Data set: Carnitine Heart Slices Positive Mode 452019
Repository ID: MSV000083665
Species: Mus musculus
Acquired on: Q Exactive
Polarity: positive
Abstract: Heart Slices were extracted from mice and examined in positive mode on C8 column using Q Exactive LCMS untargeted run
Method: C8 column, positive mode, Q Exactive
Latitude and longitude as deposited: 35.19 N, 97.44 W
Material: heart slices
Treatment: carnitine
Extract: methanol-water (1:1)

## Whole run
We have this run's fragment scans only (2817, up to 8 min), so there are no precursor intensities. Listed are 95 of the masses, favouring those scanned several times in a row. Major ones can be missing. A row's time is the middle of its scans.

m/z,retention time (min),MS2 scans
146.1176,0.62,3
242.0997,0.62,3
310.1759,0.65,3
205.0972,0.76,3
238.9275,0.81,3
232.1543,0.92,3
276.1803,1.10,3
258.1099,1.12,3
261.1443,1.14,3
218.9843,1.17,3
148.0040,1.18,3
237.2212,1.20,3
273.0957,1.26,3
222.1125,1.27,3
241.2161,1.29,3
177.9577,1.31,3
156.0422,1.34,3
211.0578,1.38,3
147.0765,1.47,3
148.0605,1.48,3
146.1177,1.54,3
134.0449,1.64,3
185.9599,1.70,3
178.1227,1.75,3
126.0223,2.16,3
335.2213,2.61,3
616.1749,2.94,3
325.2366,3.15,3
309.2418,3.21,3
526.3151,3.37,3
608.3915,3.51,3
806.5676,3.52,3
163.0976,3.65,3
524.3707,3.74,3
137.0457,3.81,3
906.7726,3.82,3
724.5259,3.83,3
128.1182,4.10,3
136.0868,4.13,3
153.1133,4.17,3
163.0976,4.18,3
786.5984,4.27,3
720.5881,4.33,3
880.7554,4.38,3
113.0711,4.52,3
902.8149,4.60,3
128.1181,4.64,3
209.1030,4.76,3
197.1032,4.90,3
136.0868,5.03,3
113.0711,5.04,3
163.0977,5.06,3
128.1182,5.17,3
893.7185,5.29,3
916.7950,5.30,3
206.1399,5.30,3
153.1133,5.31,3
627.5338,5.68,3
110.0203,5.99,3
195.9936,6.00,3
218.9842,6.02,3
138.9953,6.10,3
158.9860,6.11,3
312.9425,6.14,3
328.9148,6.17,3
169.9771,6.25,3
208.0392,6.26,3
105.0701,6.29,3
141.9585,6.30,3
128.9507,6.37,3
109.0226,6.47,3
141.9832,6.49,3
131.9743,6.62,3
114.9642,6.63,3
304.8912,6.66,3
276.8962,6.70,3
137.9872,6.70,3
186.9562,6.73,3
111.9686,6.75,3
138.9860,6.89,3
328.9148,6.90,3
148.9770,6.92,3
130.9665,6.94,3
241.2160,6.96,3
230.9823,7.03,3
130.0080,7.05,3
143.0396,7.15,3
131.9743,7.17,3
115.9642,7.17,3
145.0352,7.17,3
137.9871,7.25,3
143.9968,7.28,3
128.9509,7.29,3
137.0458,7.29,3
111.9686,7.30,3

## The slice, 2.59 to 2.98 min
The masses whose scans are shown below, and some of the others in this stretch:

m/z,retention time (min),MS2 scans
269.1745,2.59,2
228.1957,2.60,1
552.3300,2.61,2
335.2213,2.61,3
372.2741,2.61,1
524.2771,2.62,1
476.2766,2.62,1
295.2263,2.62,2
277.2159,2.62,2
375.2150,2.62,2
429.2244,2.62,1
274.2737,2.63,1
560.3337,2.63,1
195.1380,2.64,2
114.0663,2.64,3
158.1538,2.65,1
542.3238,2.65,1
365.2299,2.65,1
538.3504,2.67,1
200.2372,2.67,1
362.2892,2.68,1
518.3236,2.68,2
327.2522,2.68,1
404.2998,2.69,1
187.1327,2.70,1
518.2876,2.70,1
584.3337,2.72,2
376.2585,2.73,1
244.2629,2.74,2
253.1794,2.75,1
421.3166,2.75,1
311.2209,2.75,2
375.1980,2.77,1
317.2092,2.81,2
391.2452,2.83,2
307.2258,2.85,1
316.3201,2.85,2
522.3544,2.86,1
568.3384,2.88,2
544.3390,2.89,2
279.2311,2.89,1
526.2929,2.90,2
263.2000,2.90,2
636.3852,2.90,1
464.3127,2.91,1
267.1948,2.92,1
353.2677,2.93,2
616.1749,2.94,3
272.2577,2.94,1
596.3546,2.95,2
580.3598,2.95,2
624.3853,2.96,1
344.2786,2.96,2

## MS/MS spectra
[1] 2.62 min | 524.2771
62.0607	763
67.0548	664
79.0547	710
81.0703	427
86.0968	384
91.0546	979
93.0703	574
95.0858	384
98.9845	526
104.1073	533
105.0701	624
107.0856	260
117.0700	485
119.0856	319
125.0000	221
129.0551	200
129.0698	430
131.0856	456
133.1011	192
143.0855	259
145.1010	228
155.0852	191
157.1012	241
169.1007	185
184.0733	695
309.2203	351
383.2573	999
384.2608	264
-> Tentative formulas, best first: C27H43NO7P+ 0.77. If right, neutral C27H42NO7P, [M+H]+. If C27H43NO7P+: assigned product ions: 309.2203 C15H34O4P+, 184.0733 C5H15NO4P+, 169.1007 C13H13+, 157.1012 C12H13+, 155.0852 C12H11+, 145.1010 C11H13+, 143.0855 C11H11+, 133.1011 C10H13+, 131.0856 C10H11+, 129.0698 C10H9+, 129.0551 C6H9O3+, 125.0000 C2H6O4P+, 119.0856 C9H11+, 117.0700 C9H9+, 107.0856 C8H11+, 105.0701 C8H9+, 104.1073 C5H14NO+, 98.9845 H4O4P+, 95.0858 C7H11+, 93.0703 C7H9+, 91.0546 C7H7+, 86.0968 C5H12N+, 81.0703 C6H9+, 79.0547 C6H7+, 67.0548 C5H7+, 62.0607 C2H8NO+. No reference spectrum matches.

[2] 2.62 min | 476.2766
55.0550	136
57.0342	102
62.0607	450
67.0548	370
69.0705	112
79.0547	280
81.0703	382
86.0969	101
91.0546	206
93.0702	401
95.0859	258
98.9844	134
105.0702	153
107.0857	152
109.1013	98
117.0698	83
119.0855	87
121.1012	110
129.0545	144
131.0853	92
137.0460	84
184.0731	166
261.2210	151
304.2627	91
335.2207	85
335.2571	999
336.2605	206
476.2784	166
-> Ion formula C23H43NO7P+; adduct and structure open. Estimated probability 1.00. Class: Glycerophospholipids.
Peak assignments:
- 55.0550: C4H7+
- 57.0342: C3H5O+
- 62.0607: C2H8NO+
- 67.0548: C5H7+
- 69.0705: C5H9+
- 79.0547: C6H7+
- 81.0703: C6H9+
- 86.0969: C5H12N+
- 91.0546: C7H7+
- 93.0702: C7H9+
- 95.0859: C7H11+
- 98.9844: H4O4P+
- 105.0702: C8H9+
- 107.0857: C8H11+
- 109.1013: C8H13+
- 117.0698: C9H9+
- 119.0855: C9H11+
- 121.1012: C9H13+
- 129.0545: C6H9O3+
- 131.0853: C10H11+
- 184.0731: C5H15NO4P+
- 261.2210: C18H29O+
- 476.2784: C23H43NO7P+ (precursor)

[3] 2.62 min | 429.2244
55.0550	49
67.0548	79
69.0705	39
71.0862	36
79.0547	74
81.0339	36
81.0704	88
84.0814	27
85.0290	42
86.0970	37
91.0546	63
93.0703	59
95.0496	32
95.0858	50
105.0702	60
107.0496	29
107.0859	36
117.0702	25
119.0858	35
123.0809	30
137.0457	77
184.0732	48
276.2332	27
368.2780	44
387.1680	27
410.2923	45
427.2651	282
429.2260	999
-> Fragments with one fitting formula: 123.0809 C8H11O+, 119.0858 C9H11+, 117.0702 C9H9+, 107.0859 C8H11+, 107.0496 C7H7O+, 105.0702 C8H9+, 95.0858 C7H11+, 95.0496 C6H7O+, 93.0703 C7H9+, 91.0546 C7H7+, 86.0970 C5H12N+, 85.0290 C4H5O2+, 84.0814 C5H10N+, 81.0704 C6H9+, 81.0339 C5H5O+, 79.0547 C6H7+, 71.0862 C5H11+, 69.0705 C5H9+, 67.0548 C5H7+, 55.0550 C4H7+. Possible markers: 91.0546 (benzyl or tropylium). Formula: undetermined. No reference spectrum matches.

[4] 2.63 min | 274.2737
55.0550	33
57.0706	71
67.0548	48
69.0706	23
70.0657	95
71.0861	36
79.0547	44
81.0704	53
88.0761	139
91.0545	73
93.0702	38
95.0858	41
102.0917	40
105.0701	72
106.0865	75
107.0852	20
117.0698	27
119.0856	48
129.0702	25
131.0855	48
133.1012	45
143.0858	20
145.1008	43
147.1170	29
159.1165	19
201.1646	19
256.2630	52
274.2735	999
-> Ion formula C16H36NO2+; adduct and structure open. Estimated probability 1.00.
Peak assignments:
- 55.0550: C4H7+
- 57.0706: C4H9+
- 67.0548: C5H7+
- 69.0706: C5H9+
- 71.0861: C5H11+
- 79.0547: C6H7+
- 81.0704: C6H9+
- 93.0702: C7H9+
- 95.0858: C7H11+
- 107.0852: C8H11+
- 256.2630: C16H34NO+ loss of H2O
- 274.2735: C16H36NO2+ (precursor)

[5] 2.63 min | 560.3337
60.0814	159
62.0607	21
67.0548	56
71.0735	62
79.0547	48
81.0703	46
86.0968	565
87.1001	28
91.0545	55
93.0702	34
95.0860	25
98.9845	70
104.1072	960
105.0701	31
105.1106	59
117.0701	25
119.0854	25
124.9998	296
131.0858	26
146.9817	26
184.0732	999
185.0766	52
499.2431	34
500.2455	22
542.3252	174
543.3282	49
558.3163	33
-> Likely formula C28H50NO8P ([M+H]+, ion C28H51NO8P+). Estimated probability 0.98. Class: Glycerophospholipids.
Peak assignments:
- 60.0814: C3H10N+
- 67.0548: C5H7+
- 79.0547: C6H7+
- 81.0703: C6H9+
- 86.0968: C5H12N+
- 91.0545: C7H7+
- 98.9845: H4O4P+
- 104.1072: C5H14NO+
- 124.9998: C2H6O4P+
- 184.0732: C5H15NO4P+
- 542.3252: C28H49NO7P+ loss of H2O

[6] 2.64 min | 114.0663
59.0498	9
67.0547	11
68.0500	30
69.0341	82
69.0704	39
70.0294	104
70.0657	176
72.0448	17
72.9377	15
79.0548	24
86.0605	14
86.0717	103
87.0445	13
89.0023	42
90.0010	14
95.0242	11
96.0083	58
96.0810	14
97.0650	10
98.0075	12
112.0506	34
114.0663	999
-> Likely formula C4H7N3O ([M+H]+, ion C4H8N3O+).

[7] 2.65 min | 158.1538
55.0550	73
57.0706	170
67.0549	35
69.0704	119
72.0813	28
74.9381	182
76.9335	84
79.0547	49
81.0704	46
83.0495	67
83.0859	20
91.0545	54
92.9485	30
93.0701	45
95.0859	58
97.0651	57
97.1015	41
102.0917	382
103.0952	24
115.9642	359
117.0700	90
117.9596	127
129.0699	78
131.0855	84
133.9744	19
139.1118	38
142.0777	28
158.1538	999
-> Likely formula C9H19NO ([M+H]+, ion C9H20NO+).

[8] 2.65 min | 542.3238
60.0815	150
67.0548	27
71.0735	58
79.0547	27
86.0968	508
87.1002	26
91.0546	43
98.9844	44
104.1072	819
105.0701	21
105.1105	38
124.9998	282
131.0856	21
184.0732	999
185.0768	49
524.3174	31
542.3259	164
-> Elutes with scan 5, and together they fit one molecule, C28H50NO8P, as [M+H]+ there and [M+H-H2O]+ here. Without that clue: LPC 20:5, C28H48NO7P, [M+H]+; lysophosphatidylcholine by its class-specific fragments.
Peak assignments:
- 60.0815: C3H10N+
- 86.0968: C5H12N+
- 91.0546: C7H7+
- 98.9844: H4O4P+
- 104.1072: C5H14NO+
- 124.9998: C2H6O4P+
- 184.0732: C5H15NO4P+
- 542.3259: C28H49NO7P+ (precursor)

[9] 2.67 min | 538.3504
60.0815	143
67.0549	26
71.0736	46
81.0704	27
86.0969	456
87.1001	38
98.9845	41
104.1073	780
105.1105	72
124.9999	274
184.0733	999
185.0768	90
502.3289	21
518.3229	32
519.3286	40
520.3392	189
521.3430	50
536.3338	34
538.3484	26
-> Probably LPC 18:1;O, C26H52NO8P, as [M+H]+. Estimated probability 0.89.
Peak assignments:
- 60.0815: C3H10N+
- 86.0969: C5H12N+
- 98.9845: H4O4P+
- 104.1073: C5H14NO+
- 124.9999: C2H6O4P+
- 184.0733: C5H15NO4P+
- 520.3392: C26H51NO7P+ loss of H2O
- 538.3484: C26H53NO8P+ (precursor)

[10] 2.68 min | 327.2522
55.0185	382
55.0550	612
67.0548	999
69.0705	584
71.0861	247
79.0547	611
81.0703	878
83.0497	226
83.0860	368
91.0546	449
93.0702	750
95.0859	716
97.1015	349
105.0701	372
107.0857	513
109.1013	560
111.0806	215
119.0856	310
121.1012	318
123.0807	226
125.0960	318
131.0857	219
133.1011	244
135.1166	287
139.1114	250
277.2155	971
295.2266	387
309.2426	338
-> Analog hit: FA 18:1;O methyl ester | [M+H-H2O]+ | delta +31.9898 | +O2. Ion formula C19H35O4+. Treat the relationship as a lead only.
Peak assignments:
- 55.0550: C4H7+
- 67.0548: C5H7+
- 69.0705: C5H9+
- 71.0861: C5H11+
- 79.0547: C6H7+
- 81.0703: C6H9+
- 83.0860: C6H11+
- 91.0546: C7H7+
- 93.0702: C7H9+
- 95.0859: C7H11+
- 97.1015: C7H13+
- 105.0701: C8H9+
- 107.0857: C8H11+
- 109.1013: C8H13+
- 111.0806: C7H11O+
- 119.0856: C9H11+
- 121.1012: C9H13+
- 125.0960: C8H13O+
- 133.1011: C10H13+
- 135.1166: C10H15+
- 139.1114: C9H15O+
- 277.2155: C18H29O2+
- 295.2266: C18H31O3+ loss of CH4O

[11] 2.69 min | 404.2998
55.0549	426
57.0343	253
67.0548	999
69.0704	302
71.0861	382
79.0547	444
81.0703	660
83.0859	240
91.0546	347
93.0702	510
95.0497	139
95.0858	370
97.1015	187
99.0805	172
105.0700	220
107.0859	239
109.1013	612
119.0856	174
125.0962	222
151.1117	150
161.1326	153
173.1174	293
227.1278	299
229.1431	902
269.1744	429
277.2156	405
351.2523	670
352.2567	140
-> Likely formula C21H38O6 ([M+NH4]+, ion C21H42NO6+). Estimated probability 0.97.
Peak assignments:
- 55.0549: C4H7+
- 57.0343: C3H5O+
- 67.0548: C5H7+
- 69.0704: C5H9+
- 71.0861: C5H11+
- 79.0547: C6H7+
- 81.0703: C6H9+
- 83.0859: C6H11+
- 91.0546: C7H7+
- 93.0702: C7H9+
- 95.0497: C6H7O+
- 95.0858: C7H11+
- 97.1015: C7H13+
- 99.0805: C6H11O+
- 105.0700: C8H9+
- 107.0859: C8H11+
- 109.1013: C8H13+
- 119.0856: C9H11+
- 125.0962: C8H13O+
- 151.1117: C10H15O+
- 161.1326: C12H17+
- 173.1174: C9H17O3+
- 229.1431: C12H21O4+
- 277.2156: C18H29O2+
- 351.2523: C21H35O4+ loss of 2 H2O + NH3

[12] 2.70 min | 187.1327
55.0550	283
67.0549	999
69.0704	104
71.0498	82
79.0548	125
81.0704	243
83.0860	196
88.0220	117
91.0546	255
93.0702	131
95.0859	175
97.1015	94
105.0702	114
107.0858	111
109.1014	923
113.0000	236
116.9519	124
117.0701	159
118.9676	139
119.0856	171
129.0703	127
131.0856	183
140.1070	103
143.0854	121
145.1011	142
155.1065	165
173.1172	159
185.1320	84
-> Likely formula C10H18O3 ([M+H]+, ion C10H19O3+). Estimated probability 0.93.
Ranked candidates for C10H18O3 [M+H]+:
- Methyl 9-oxononanoate, COC(=O)CCCCCCCC=O 0.33
- something else 0.67
Peak assignments:
- 55.0550: C4H7+
- 67.0549: C5H7+
- 69.0704: C5H9+
- 71.0498: C4H7O+
- 79.0548: C6H7+
- 81.0704: C6H9+
- 83.0860: C6H11+
- 91.0546: C7H7+
- 93.0702: C7H9+
- 95.0859: C7H11+ loss of C3H8O3
- 97.1015: C7H13+ loss of C3H6O3
- 105.0702: C8H9+
- 107.0858: C8H11+
- 109.1014: C8H13+ loss of C2H6O3
- 117.0701: C9H9+
- 119.0856: C9H11+
- 155.1065: C9H15O2+ loss of CH4O
- 173.1172: C9H17O3+ loss of CH2

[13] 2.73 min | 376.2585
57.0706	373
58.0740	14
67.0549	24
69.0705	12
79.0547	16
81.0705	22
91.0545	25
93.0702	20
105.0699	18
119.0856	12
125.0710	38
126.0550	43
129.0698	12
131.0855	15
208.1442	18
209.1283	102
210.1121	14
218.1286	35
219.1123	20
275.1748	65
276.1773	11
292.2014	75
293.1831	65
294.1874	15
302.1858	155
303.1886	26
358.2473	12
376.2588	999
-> Ion formula C21H34N3O3+; adduct and structure open. Estimated probability 0.97. Class: Benzene and substituted derivatives.
Peak assignments:
- 57.0706: C4H9+
- 67.0549: C5H7+
- 79.0547: C6H7+
- 81.0705: C6H9+
- 91.0545: C7H7+
- 93.0702: C7H9+
- 105.0699: C8H9+
- 125.0710: C6H9N2O+
- 126.0550: C6H8NO2+
- 131.0855: C10H11+
- 208.1442: C11H18N3O+
- 209.1283: C11H17N2O2+
- 218.1286: C12H16N3O+
- 275.1748: C16H23N2O2+
- 292.2014: C16H26N3O2+ loss of C5H8O
- 302.1858: C17H24N3O2+ loss of C4H10O
- 376.2588: C21H34N3O3+ (precursor)

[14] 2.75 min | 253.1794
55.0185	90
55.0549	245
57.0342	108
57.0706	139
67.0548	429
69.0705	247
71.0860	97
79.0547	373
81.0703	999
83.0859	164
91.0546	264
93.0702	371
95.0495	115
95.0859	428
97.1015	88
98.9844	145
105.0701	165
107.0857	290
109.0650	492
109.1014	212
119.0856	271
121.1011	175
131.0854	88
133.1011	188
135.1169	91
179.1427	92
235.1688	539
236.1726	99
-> Ion formula C15H25O3+; adduct and structure open. Estimated probability 1.00.
Peak assignments:
- 55.0185: C3H3O+
- 55.0549: C4H7+
- 57.0342: C3H5O+
- 57.0706: C4H9+
- 67.0548: C5H7+
- 69.0705: C5H9+
- 71.0860: C5H11+
- 79.0547: C6H7+
- 81.0703: C6H9+
- 83.0859: C6H11+
- 91.0546: C7H7+
- 93.0702: C7H9+
- 95.0495: C6H7O+
- 95.0859: C7H11+
- 97.1015: C7H13+
- 105.0701: C8H9+
- 107.0857: C8H11+
- 109.0650: C7H9O+
- 109.1014: C8H13+
- 119.0856: C9H11+
- 121.1011: C9H13+
- 131.0854: C10H11+
- 133.1011: C10H13+
- 135.1169: C10H15+
- 179.1427: C12H19O+ loss of C3H6O2
- 235.1688: C15H23O2+ loss of H2O

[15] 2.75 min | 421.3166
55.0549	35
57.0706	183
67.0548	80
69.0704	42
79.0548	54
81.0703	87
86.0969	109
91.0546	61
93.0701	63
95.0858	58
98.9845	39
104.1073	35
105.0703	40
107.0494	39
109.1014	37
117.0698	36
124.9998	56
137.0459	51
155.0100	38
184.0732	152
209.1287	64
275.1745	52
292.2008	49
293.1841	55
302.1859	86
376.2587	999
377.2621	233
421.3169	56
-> Fragments with one fitting formula: 95.0858 C7H11+, 93.0701 C7H9+, 91.0546 C7H7+, 86.0969 C5H12N+, 81.0703 C6H9+, 79.0548 C6H7+, 67.0548 C5H7+, 57.0706 C4H9+. Tentative formulas, best first: C23H41N4O3+ 0.20. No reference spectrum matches.

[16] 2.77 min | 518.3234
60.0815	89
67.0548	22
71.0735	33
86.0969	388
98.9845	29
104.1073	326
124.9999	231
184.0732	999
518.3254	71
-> Ion formula C24H50NNaO7P+; adduct and structure open. Estimated probability 0.92. Class: Glycerophospholipids. This ion alone may not settle the call.
Peak assignments:
- 60.0815: C3H10N+
- 86.0969: C5H12N+
- 104.1073: C5H14NO+
- 518.3254: C24H50NNaO7P+ (precursor)

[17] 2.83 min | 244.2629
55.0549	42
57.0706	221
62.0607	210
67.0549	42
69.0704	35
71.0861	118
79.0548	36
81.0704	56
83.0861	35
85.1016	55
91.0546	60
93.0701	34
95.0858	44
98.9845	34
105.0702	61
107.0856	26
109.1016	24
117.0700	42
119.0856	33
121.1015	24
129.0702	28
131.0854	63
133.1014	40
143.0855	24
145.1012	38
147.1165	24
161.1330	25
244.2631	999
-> Tentative composition C15H34NO+. Estimated probability 0.57.
Peak assignments:
- 55.0549: C4H7+
- 57.0706: C4H9+
- 62.0607: C2H8NO+
- 67.0549: C5H7+
- 69.0704: C5H9+
- 71.0861: C5H11+
- 81.0704: C6H9+
- 83.0861: C6H11+
- 85.1016: C6H13+
- 95.0858: C7H11+
- 109.1016: C8H13+
- 244.2631: C15H34NO+ (precursor)

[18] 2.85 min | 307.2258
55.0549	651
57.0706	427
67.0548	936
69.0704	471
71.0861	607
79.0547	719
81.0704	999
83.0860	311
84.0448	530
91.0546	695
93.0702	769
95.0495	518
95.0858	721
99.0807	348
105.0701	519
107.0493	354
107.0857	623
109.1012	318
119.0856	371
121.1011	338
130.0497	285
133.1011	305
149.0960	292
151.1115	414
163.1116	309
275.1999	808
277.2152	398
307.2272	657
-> Neutral losses: CH4O to 275.1999. Fragments with one fitting formula: 133.1011 C10H13+, 121.1011 C9H13+, 119.0856 C9H11+, 109.1012 C8H13+, 107.0857 C8H11+, 107.0493 C7H7O+, 105.0701 C8H9+, 99.0807 C6H11O+, 95.0858 C7H11+, 95.0495 C6H7O+, 93.0702 C7H9+, 91.0546 C7H7+, 84.0448 C4H6NO+, 83.0860 C6H11+, 81.0704 C6H9+, 79.0547 C6H7+, 71.0861 C5H11+, 69.0704 C5H9+, 67.0548 C5H7+, 57.0706 C4H9+, 55.0549 C4H7+. Possible markers: 91.0546 (benzyl or tropylium), 84.0448 (glutamate or glutamine fragment). Formula: undetermined. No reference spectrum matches.

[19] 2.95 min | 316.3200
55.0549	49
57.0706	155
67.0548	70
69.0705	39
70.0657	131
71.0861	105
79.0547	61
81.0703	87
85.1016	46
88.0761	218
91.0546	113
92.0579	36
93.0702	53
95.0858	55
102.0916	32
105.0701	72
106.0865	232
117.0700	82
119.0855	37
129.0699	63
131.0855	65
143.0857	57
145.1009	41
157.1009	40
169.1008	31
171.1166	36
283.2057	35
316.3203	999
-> Tentative composition C19H42NO2+. Estimated probability 0.66.
Ranked candidates:
- Methyl stearate, CCCCCCCCCCCCCCCCCC(=O)OC as [M+NH4]+ 0.25
- FA 19:0, CCCCCCCCCCCCCCCCCCC(=O)O as [M+NH4]+ 0.07
- 2-[2-hydroxyethyl(pentadecyl)amino]ethanol, CCCCCCCCCCCCCCCN(CCO)CCO as [M+H]+ 0.06
- something else 0.62
Peak assignments:
- 55.0549: C4H7+
- 57.0706: C4H9+
- 67.0548: C5H7+
- 69.0705: C5H9+
- 70.0657: C4H8N+
- 71.0861: C5H11+
- 79.0547: C6H7+
- 81.0703: C6H9+
- 85.1016: C6H13+
- 88.0761: C4H10NO+
- 93.0702: C7H9+
- 95.0858: C7H11+
- 102.0916: C5H12NO+
- 106.0865: C4H12NO2+
- 316.3203: C19H42NO2+ (precursor)

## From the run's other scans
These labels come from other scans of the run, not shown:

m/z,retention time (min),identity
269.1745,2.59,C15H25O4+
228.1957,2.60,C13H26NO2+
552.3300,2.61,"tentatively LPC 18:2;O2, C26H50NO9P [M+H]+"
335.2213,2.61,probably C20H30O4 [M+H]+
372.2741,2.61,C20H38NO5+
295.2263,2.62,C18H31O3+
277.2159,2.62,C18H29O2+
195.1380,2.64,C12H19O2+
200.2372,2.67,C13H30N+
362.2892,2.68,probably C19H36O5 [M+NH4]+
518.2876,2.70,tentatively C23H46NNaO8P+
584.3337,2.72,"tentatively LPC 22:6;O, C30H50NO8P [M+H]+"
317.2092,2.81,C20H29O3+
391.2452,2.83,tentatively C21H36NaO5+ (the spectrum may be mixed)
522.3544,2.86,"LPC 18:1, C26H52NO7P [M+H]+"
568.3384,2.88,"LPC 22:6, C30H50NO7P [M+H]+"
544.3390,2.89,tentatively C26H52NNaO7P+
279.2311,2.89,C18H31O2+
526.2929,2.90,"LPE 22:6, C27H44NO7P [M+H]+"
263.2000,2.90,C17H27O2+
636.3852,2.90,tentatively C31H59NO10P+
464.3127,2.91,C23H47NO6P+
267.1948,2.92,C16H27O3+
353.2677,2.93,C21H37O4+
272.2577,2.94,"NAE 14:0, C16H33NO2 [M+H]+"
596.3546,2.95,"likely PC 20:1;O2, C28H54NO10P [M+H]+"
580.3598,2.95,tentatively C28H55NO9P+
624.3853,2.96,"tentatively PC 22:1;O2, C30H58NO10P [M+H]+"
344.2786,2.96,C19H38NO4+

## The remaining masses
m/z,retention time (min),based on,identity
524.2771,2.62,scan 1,unknown
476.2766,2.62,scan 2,C23H43NO7P+
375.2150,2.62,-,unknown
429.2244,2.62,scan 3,unknown
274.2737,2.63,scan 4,C16H36NO2+
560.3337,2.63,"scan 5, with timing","probably C28H50NO8P [M+H]+, though it may just be [M+Na]+ of the molecule that gives 538.3504 (likely LPC 18:1;O)"
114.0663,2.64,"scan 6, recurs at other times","probably C4H7N3O [M+H]+ (perhaps background, or a peak's tail)"
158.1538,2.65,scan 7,probably C9H19NO [M+H]+
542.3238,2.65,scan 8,"LPC 20:5, C28H48NO7P [M+H]+"
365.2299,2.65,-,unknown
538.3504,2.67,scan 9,"likely LPC 18:1;O, C26H52NO8P [M+H]+"
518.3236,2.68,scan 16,probably C24H50NNaO7P+
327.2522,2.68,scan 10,C19H35O4+
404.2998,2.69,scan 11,probably C21H38O6 [M+NH4]+
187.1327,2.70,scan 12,probably C10H18O3 [M+H]+
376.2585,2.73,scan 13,C21H34N3O3+
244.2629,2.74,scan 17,tentatively C15H34NO+
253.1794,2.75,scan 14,C15H25O3+
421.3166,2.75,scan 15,unknown
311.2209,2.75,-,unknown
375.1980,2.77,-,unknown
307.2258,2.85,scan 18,unknown
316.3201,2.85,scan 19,tentatively C19H42NO2+
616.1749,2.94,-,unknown